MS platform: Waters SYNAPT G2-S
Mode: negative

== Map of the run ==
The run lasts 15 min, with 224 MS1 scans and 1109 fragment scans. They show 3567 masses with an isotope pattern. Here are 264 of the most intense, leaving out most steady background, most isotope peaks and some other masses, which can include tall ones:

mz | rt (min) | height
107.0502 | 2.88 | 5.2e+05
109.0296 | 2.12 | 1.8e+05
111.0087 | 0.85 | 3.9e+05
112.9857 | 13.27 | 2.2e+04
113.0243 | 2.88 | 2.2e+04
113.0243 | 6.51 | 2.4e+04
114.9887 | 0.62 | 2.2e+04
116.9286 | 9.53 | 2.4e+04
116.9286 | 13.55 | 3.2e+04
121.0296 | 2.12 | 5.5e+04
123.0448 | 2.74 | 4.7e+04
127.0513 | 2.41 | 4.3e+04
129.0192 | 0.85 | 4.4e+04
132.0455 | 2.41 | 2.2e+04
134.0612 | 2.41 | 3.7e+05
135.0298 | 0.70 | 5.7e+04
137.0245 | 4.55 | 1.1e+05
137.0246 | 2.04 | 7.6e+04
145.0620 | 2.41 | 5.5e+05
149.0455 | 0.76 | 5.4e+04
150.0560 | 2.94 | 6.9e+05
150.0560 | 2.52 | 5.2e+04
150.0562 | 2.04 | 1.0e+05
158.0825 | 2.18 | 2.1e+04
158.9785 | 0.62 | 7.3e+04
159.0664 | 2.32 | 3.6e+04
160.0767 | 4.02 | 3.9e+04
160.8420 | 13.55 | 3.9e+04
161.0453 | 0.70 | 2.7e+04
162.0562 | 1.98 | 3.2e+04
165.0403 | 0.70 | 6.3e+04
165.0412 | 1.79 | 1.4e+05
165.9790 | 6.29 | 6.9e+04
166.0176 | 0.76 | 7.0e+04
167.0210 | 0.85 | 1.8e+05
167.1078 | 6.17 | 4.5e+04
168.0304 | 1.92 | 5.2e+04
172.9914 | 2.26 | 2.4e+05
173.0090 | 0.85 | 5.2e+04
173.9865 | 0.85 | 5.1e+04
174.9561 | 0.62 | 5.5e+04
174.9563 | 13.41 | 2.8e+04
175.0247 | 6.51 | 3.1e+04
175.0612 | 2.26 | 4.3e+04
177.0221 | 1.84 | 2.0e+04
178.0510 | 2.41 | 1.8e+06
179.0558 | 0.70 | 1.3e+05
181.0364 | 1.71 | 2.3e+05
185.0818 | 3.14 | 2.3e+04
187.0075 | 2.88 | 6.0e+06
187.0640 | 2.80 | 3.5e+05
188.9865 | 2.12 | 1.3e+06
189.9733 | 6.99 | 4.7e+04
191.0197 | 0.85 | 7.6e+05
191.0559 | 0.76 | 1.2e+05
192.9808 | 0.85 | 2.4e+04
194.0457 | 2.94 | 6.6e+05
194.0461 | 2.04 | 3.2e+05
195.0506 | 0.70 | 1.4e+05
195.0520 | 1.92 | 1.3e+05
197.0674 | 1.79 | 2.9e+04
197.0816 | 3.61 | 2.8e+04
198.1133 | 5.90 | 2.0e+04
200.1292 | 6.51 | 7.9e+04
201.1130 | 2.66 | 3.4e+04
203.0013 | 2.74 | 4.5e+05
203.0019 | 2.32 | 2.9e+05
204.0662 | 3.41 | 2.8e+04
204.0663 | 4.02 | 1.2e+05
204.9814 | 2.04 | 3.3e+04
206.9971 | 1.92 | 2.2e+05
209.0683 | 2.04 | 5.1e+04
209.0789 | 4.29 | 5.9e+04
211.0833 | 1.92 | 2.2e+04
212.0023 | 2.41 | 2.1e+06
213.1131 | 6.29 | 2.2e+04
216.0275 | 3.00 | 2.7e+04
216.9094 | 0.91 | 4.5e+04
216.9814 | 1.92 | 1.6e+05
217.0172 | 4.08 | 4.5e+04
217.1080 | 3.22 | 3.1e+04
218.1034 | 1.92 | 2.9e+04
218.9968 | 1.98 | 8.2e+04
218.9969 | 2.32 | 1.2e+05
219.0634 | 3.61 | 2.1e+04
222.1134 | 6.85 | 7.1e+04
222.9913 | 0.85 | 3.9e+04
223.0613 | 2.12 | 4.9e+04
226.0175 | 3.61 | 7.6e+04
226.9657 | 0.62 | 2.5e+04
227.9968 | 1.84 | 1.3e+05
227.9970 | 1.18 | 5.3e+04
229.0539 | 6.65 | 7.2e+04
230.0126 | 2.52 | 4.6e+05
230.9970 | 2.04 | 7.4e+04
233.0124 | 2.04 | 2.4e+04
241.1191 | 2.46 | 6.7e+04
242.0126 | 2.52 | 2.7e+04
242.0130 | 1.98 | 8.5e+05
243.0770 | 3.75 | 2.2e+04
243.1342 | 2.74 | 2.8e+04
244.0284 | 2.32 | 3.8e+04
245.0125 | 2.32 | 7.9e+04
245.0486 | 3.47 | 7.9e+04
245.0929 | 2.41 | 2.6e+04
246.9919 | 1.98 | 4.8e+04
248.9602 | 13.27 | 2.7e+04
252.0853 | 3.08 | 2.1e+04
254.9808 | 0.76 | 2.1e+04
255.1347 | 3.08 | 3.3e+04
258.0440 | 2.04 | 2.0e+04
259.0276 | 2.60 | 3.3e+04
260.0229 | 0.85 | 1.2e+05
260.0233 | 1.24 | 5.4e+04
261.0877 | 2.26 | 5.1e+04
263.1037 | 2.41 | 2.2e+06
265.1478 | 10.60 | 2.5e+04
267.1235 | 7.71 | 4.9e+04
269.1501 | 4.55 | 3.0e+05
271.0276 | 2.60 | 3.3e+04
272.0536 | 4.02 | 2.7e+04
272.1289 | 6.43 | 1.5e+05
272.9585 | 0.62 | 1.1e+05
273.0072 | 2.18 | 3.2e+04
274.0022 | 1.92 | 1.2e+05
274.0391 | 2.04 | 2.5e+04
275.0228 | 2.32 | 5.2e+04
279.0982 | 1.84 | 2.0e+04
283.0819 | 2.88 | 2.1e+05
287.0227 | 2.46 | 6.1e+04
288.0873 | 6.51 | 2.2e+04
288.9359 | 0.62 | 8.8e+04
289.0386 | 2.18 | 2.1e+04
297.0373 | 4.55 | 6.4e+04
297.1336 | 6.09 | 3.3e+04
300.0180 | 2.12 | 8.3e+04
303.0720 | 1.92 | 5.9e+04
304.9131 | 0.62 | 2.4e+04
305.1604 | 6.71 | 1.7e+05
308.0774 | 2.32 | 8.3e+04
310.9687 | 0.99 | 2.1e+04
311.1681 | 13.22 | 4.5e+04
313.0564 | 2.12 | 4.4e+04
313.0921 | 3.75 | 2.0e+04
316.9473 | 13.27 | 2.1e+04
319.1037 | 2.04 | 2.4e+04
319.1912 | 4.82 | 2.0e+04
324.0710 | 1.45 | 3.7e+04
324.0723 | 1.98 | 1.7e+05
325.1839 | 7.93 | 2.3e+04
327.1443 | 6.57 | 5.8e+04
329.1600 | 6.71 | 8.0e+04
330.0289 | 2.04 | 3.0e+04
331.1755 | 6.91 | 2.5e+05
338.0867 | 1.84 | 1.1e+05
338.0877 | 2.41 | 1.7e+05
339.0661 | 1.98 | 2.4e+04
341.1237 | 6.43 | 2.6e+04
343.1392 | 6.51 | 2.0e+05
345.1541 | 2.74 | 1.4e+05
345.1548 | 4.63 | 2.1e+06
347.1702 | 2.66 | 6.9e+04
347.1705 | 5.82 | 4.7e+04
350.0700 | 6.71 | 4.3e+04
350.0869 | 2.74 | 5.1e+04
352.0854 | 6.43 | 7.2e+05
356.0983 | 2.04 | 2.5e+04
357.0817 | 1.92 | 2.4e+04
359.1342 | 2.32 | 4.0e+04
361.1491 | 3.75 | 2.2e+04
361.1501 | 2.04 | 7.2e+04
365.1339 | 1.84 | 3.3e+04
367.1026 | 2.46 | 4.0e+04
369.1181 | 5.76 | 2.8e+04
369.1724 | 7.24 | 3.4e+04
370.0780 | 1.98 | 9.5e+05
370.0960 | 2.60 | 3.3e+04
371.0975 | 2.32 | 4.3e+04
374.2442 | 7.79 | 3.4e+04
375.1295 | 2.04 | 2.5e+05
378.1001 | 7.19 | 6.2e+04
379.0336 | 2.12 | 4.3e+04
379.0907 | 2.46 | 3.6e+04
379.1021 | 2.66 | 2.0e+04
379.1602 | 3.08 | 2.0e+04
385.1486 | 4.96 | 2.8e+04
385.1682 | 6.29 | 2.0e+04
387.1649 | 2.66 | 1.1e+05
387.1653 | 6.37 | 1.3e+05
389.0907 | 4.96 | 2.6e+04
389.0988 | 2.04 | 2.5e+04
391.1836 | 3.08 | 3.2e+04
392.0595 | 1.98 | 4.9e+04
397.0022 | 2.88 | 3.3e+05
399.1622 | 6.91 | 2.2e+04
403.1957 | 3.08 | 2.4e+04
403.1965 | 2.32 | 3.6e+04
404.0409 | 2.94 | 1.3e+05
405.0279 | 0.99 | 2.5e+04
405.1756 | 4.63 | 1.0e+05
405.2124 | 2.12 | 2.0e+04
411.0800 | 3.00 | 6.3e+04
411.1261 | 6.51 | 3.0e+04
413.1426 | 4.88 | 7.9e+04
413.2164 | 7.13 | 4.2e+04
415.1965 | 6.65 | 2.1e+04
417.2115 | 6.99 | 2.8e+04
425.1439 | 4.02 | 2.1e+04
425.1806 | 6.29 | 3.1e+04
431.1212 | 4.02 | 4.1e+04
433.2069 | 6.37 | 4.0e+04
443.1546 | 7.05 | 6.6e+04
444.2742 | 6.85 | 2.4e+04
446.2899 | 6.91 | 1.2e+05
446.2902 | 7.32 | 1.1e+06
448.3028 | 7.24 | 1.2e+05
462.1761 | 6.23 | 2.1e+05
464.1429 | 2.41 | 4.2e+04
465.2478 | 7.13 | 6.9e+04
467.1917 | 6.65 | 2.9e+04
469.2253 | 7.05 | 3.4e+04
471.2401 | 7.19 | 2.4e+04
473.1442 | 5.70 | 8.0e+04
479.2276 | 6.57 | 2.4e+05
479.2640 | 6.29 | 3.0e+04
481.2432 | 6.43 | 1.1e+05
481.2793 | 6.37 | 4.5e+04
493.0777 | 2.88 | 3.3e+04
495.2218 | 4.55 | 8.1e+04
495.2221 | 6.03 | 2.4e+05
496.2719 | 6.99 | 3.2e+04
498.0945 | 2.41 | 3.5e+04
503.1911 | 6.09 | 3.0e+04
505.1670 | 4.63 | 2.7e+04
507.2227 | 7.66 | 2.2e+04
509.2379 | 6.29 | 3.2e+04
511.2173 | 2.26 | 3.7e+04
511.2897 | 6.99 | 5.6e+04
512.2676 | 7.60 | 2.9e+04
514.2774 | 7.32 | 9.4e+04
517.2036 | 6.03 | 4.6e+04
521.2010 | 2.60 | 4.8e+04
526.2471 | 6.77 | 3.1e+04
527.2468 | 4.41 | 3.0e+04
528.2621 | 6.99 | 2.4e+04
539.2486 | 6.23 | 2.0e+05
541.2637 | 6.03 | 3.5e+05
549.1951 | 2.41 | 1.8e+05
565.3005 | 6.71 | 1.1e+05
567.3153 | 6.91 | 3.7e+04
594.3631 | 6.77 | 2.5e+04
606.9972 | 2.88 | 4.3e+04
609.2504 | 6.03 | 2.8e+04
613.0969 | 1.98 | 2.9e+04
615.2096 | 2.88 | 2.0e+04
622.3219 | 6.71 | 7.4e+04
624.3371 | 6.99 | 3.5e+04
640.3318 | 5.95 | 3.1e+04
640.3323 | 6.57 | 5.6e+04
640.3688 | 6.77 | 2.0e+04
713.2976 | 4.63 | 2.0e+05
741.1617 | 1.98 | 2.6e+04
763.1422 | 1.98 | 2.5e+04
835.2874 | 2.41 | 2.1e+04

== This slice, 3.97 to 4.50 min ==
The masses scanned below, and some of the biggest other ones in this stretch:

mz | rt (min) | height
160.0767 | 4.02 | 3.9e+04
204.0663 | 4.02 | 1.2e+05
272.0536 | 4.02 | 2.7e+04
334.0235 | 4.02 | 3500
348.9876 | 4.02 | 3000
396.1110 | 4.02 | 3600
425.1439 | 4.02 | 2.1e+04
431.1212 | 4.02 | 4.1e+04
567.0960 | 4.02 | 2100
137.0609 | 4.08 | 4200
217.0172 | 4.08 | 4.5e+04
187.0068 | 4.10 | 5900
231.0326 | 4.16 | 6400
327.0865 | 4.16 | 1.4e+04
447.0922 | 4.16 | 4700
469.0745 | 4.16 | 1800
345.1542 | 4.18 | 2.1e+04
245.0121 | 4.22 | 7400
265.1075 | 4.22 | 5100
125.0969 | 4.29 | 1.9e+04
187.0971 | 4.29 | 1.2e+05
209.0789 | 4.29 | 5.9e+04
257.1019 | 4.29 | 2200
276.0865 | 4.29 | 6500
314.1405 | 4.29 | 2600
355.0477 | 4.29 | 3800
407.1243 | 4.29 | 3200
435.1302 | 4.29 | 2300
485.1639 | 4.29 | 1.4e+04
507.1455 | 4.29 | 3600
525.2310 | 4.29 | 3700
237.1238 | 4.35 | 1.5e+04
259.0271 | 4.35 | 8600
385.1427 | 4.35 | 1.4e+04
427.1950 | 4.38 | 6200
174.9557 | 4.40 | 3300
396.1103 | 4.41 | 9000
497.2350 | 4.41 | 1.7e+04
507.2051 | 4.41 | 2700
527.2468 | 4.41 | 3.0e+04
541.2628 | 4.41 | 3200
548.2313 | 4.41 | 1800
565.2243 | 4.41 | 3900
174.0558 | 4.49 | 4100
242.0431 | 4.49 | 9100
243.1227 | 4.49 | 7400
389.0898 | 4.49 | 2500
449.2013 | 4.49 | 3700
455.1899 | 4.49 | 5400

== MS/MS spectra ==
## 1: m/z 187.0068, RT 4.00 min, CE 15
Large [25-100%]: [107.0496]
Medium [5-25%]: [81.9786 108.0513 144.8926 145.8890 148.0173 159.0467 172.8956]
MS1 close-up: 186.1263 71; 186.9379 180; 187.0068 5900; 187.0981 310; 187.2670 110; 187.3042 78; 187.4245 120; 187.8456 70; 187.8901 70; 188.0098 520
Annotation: Ion C7H7O4S-, likely [M-H]- of C7H8O4S; structure open.
Chance of each structure for C7H8O4S [M-H]-:
- p-Cresol sulfate, Cc1ccc(OS(=O)(=O)O)cc1 45%
- o-cresol sulfate, Cc1ccccc1OS(=O)(=O)O 4%
- other 51%
Peak assignments:
- 107.0496 C7H7O- (SO3 lost)

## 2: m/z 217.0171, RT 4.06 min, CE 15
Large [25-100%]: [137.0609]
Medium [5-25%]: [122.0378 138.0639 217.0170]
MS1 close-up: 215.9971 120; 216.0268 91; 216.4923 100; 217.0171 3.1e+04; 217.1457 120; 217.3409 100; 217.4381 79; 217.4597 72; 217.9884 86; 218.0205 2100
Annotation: Ion C8H9O5S-, likely [M-H]- of C8H10O5S; structure open. Likely class: Organic sulfuric acids and derivatives.
Chance of each structure for C8H10O5S [M-H]-:
- 2-methoxy-4-methylphenol sulfate, COc1cc(C)ccc1OS(=O)(=O)O 39%
- other 61%
Peak assignments:
- 137.0609 C8H9O2- (SO3 lost)
- 217.0170 C8H9O5S- precursor

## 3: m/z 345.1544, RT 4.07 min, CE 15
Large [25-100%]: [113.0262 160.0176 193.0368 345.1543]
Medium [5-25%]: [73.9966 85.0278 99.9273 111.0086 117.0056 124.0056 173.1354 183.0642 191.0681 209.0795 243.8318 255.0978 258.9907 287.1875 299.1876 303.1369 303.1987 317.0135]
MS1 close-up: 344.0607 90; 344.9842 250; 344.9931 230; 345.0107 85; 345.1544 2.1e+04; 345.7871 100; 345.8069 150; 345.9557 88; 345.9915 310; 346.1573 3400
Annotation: Best ion formula, uncertain: C16H25O8-.

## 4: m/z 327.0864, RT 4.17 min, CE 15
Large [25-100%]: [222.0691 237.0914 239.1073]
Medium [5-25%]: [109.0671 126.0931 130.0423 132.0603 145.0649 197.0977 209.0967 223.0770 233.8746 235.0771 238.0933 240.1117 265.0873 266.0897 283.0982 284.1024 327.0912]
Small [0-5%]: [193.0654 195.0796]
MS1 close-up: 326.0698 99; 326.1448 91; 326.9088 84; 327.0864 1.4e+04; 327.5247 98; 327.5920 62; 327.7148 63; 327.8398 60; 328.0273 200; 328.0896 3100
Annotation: Ion C18H15O6-, likely [M-H]- of C18H16O6; structure open.
Chance of each structure for C18H16O6 [M-H]-:
- 2,4-bis(4-hydroxyphenyl)cyclobutane-1,3-dicarboxylic acid, O=C(O)C1C(c2ccc(O)cc2)C(C(=O)O)C1c1ccc(O)cc1 15%
- 2,4-bis(3-hydroxyphenyl)cyclobutane-1,3-dicarboxylic acid, O=C(O)C1C(c2cccc(O)c2)C(C(=O)O)C1c1cccc(O)c1 11%
- other 74%
Peak assignments:
- 109.0671 C7H9O-
- 145.0649 C10H9O-
- 193.0654 C14H9O-
- 197.0977 C14H13O-
- 209.0967 C15H13O-
- 223.0770 C15H11O2-
- 235.0771 C16H11O2- (C2H4O4 lost)
- 237.0914 C16H13O2- (C2H2O4 lost)
- 239.1073 C16H15O2- (C2O4 lost)
- 265.0873 C17H13O3- (CH2O3 lost)
- 283.0982 C17H15O4- (CO2 lost)
- 327.0912 C18H15O6- precursor

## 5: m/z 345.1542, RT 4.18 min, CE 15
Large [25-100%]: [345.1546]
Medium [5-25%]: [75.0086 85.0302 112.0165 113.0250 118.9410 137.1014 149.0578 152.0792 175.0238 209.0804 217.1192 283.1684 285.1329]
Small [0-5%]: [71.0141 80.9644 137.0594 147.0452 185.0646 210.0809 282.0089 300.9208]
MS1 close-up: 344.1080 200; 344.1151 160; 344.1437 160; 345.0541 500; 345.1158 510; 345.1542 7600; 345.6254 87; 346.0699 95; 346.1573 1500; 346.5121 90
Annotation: Ion formula C16H25O8-; adduct and structure open. This scan alone may not settle the call.

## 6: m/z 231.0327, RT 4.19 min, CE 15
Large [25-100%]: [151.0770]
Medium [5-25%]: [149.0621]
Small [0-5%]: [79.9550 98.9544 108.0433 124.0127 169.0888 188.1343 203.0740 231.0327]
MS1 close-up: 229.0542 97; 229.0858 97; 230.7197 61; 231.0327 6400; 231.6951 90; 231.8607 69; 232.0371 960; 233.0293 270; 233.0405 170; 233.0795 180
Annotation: Ion C9H11O5S-, likely [M-H]- of C9H12O5S; structure open. Likely class: Organic sulfuric acids and derivatives.
Peak assignments:
- 149.0621 C9H9O2- (H2O3S lost)
- 151.0770 C9H11O2- (SO3 lost)
- 231.0327 C9H11O5S- precursor

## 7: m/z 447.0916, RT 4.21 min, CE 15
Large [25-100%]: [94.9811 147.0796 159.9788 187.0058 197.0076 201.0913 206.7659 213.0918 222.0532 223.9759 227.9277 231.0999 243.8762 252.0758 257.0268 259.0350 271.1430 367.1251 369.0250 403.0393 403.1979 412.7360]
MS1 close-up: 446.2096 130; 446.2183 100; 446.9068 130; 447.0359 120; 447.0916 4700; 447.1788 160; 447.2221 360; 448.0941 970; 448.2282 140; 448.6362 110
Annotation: Best ion formula, uncertain: C21H19O11-. This scan alone may not settle the call. Some main peaks are unassigned, so the spectrum may be mixed.

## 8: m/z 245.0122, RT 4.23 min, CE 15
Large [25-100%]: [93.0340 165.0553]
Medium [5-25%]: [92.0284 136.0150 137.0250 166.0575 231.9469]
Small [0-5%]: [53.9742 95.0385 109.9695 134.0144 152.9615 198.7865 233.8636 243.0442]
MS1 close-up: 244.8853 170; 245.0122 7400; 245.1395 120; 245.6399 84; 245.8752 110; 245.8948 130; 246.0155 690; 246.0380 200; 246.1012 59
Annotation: Ion C9H9O6S-, likely [M-H]- of C9H10O6S; structure open. This scan alone may not settle the call.
Chance of each structure for C9H10O6S [M-H]-:
- ethyl 4-hydroxybenzoate sulfate, CCOC(=O)c1ccc(OS(=O)(=O)O)cc1 46%
- other 54%
Peak assignments:
- 93.0340 C6H5O-
- 137.0250 C7H5O3-
- 165.0553 C9H9O3- (SO3 lost)

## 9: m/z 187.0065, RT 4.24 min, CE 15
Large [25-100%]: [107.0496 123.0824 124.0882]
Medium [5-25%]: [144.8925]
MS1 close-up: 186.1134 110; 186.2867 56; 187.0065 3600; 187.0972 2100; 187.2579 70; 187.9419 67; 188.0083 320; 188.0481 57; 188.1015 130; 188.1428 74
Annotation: Best ion formula, uncertain: C7H7O4S-.
Chance of each structure for C7H8O4S [M-H]-:
- p-Cresol sulfate, Cc1ccc(OS(=O)(=O)O)cc1 26%
- o-cresol sulfate, Cc1ccccc1OS(=O)(=O)O 4%
- other 70%
Peak assignments:
- 107.0496 C7H7O- (SO3 lost)

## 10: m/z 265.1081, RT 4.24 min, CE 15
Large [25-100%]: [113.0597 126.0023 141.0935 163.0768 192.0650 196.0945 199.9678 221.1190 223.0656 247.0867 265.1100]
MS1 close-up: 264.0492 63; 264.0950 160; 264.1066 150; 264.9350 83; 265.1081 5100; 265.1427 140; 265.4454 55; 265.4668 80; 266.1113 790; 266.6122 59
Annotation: Best ion formula, uncertain: C14H17O5-.

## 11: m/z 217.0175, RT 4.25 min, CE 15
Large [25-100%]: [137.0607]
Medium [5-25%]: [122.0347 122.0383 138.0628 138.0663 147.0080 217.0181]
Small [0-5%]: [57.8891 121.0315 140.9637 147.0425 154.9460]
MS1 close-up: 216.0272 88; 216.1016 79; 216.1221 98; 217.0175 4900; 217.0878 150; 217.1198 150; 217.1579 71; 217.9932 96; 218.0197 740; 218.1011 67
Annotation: Ion C8H9O5S-, likely [M-H]- of C8H10O5S; structure open. Likely class: Organic sulfuric acids and derivatives. This scan alone may not settle the call.
Chance of each structure for C8H10O5S [M-H]-:
- (5-ethyl-2-hydroxyphenyl)oxidanesulfonic acid, CCc1ccc(O)c(OS(=O)(=O)O)c1 14%
- 2-methoxy-4-methylphenol sulfate, COc1cc(C)ccc1OS(=O)(=O)O 7%
- other 79%
Peak assignments:
- 137.0607 C8H9O2- (SO3 lost)
- 217.0181 C8H9O5S- precursor

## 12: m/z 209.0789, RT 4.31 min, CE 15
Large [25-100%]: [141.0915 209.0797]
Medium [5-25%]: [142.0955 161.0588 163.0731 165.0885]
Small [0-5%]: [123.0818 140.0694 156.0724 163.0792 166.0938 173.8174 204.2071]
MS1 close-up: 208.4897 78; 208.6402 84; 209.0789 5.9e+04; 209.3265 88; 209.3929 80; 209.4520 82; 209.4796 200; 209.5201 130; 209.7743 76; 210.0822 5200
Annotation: Ion formula C9H14NaO4-; adduct and structure open. This ion alone may not settle the call.
Peak assignments:
- 141.0915 C8H13O2- (CHNaO2 lost)
- 161.0588 C8H10NaO2- (CH4O2 lost)
- 163.0731 C8H12NaO2- (CH2O2 lost)
- 165.0885 C8H14NaO2- (CO2 lost)
- 209.0797 C9H14NaO4- precursor

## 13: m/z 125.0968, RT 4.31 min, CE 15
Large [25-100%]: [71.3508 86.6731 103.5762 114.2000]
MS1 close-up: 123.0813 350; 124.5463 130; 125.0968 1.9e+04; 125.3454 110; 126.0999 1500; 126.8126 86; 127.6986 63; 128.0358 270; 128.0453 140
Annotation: Ion formula C8H13O-; adduct and structure open. May be an in-source fragment. Some main peaks are unassigned, so the spectrum may be mixed.

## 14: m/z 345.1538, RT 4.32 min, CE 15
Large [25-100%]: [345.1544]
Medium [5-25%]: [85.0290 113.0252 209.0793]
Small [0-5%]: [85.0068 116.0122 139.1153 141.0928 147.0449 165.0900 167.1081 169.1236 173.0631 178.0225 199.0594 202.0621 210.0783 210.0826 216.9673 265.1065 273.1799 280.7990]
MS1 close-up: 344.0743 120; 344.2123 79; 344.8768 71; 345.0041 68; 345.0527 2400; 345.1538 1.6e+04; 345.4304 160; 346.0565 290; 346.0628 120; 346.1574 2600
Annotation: Best ion formula, uncertain: C16H25O8-. This scan alone may not settle the call.

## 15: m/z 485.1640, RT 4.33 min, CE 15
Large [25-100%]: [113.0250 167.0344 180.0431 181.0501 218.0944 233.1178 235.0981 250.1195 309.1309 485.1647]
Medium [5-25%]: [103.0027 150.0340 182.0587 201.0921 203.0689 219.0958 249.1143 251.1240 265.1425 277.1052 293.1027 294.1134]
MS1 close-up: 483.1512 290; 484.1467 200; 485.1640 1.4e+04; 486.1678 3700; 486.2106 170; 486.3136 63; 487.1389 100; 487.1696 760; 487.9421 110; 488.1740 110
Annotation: Ion C22H29O12-, likely [M-H]- of C22H30O12; structure open.
Peak assignments:
- 103.0027 C3H3O4-
- 113.0250 C5H5O3-
- 167.0344 C8H7O4-
- 181.0501 C9H9O4-
- 201.0921 C13H13O2-
- 233.1178 C14H17O3-
- 235.0981 C13H15O4-
- 249.1143 C14H17O4-
- 265.1425 C15H21O4-
- 293.1027 C15H17O6-
- 485.1647 C22H29O12- precursor

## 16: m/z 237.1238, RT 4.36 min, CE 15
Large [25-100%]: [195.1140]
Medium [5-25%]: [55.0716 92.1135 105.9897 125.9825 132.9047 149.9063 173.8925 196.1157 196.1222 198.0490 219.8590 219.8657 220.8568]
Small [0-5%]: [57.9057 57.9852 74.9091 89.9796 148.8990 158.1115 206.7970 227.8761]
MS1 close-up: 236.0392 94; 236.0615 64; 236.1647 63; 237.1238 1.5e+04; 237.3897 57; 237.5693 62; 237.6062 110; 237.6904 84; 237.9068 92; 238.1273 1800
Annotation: Ion C12H17N2O3-, likely [M-H]- of C12H18N2O3; structure open. This scan alone may not settle the call.
Chance of each structure for C12H18N2O3 [M-H]-:
- CC(=O)NC(CCCCn1cccc1)C(=O)O (in silico) 14%
- other 86%
Peak assignments:
- 195.1140 C10H15N2O2- (C2H2O lost)

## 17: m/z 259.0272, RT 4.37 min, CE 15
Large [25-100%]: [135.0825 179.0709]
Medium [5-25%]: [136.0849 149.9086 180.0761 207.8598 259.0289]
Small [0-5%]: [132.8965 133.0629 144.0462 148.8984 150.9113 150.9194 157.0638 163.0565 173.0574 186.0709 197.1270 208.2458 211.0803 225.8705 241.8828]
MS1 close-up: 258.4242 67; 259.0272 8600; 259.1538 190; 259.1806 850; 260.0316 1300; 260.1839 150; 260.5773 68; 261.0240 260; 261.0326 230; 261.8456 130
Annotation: Best ion formula, uncertain: C10H11O6S-. This scan alone may not settle the call.
Peak assignments:
- 135.0825 C9H11O-
- 179.0709 C10H11O3- (SO3 lost)
- 259.0289 C10H11O6S- precursor

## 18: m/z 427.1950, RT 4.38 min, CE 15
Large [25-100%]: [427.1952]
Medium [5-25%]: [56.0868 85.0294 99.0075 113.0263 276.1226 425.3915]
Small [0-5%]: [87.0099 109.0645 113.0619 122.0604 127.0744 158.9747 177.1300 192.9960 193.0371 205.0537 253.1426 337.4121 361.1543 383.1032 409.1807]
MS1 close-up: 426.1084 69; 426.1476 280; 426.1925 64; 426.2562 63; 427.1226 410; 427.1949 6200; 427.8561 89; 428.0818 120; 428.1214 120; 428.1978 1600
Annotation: No formula scored well. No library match.

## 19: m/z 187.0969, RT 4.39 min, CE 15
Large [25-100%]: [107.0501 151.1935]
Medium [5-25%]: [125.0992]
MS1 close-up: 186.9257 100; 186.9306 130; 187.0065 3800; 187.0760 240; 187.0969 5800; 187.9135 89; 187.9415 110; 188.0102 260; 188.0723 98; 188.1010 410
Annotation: Ion C9H15O4-, likely [M-H]- of C9H16O4; structure open.
Chance of each structure for C9H16O4 [M-H]-:
- Azelaic acid, O=C(O)CCCCCCCC(=O)O 26%
- other 74%
Peak assignments:
- 107.0501 C7H7O-

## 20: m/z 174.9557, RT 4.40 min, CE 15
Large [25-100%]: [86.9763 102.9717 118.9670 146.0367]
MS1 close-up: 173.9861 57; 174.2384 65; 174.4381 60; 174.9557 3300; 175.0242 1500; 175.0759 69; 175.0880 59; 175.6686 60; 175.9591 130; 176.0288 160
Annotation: Reads as inorganic or metal-containing ion. This scan alone may not settle the call.

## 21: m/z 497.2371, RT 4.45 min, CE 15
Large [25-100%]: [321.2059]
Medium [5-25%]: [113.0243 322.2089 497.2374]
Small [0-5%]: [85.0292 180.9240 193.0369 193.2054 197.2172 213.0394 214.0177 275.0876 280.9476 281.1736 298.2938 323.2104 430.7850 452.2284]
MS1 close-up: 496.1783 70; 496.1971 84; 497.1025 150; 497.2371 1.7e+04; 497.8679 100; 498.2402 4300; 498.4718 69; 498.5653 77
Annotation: Losses from the precursor: C6H8O6 to 321.2059. No formula scored well. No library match.

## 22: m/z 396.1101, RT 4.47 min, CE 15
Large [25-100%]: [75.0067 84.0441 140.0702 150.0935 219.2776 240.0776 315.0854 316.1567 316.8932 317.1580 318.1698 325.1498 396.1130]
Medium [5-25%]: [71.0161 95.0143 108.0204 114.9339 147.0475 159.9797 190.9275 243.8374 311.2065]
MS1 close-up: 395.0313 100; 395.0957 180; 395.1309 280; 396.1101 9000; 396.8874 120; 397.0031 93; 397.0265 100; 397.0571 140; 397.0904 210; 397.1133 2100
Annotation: No formula scored well. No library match.

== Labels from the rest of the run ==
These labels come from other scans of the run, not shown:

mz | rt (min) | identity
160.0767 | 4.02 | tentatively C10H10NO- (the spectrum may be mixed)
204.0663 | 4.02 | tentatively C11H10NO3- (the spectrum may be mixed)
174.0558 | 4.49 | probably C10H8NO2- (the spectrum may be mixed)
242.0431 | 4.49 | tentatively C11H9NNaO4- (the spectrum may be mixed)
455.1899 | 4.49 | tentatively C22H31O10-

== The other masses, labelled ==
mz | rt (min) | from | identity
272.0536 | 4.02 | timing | probably [M-H+HCOONa]- of the molecule that gives 204.0663 (tentatively C11H11NO3)
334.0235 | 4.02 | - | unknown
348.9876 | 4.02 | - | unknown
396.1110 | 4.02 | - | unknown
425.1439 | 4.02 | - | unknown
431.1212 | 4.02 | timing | probably [2M+Na-2H]- of the molecule that gives 204.0663 (tentatively C11H11NO3)
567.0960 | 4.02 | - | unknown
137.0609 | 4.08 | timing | probably an in-source fragment of the molecule that gives 217.0172 (C8H10O5S)
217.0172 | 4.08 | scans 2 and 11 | probably C8H10O5S [M-H]-
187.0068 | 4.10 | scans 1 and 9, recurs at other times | probably C7H8O4S [M-H]- (perhaps background, or a peak's tail)
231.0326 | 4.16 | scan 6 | probably C9H12O5S [M-H]-
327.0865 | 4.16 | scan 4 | probably C18H16O6 [M-H]-
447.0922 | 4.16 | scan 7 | tentatively C21H19O11- (the spectrum may be mixed)
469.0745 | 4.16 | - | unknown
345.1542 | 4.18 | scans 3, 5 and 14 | tentatively C16H25O8-
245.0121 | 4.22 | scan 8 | probably C9H10O6S [M-H]-
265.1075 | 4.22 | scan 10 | tentatively C14H17O5-
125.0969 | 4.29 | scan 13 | probably C8H13O- (the spectrum may be mixed)
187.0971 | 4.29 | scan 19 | probably C9H16O4 [M-H]-
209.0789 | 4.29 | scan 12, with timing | probably [M+Na-2H]- of the molecule that gives 187.0971 (C9H16O4)
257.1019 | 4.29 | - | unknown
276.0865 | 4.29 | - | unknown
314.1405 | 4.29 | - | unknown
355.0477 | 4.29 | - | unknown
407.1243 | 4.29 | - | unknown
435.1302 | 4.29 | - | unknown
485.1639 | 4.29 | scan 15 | probably C22H30O12 [M-H]-
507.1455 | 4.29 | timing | probably [M+Na-2H]- of the molecule that gives 485.1639 (C22H30O12)
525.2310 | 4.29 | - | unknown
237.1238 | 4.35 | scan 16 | probably C12H18N2O3 [M-H]-
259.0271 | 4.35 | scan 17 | tentatively C10H11O6S-
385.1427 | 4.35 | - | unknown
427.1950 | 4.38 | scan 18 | unknown
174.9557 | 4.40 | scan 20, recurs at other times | probably an inorganic or metal-containing ion (perhaps background, or a peak's tail)
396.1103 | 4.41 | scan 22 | unknown
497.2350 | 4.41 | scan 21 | unknown
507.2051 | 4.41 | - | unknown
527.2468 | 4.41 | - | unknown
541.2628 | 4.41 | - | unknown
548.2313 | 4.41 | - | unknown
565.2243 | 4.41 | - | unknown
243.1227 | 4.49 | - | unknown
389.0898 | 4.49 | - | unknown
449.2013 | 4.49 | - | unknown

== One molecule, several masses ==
- At 4.02 min, 3 masses probably come from one molecule, C11H11NO3: 204.0663 [M-H]-, 272.0536 [M-H+HCOONa]- and 431.1212 [2M+Na-2H]-.
- At 4.08 min, 2 masses probably come from one molecule, C8H10O5S: 217.0172 [M-H]- and 137.0609 fragment.
- At 4.29 min, 2 masses probably come from one molecule, C9H16O4: 187.0971 [M-H]- and 209.0789 [M+Na-2H]-.
- At 4.29 min, 2 masses probably come from one molecule, C22H30O12: 485.1639 [M-H]- and 507.1455 [M+Na-2H]-.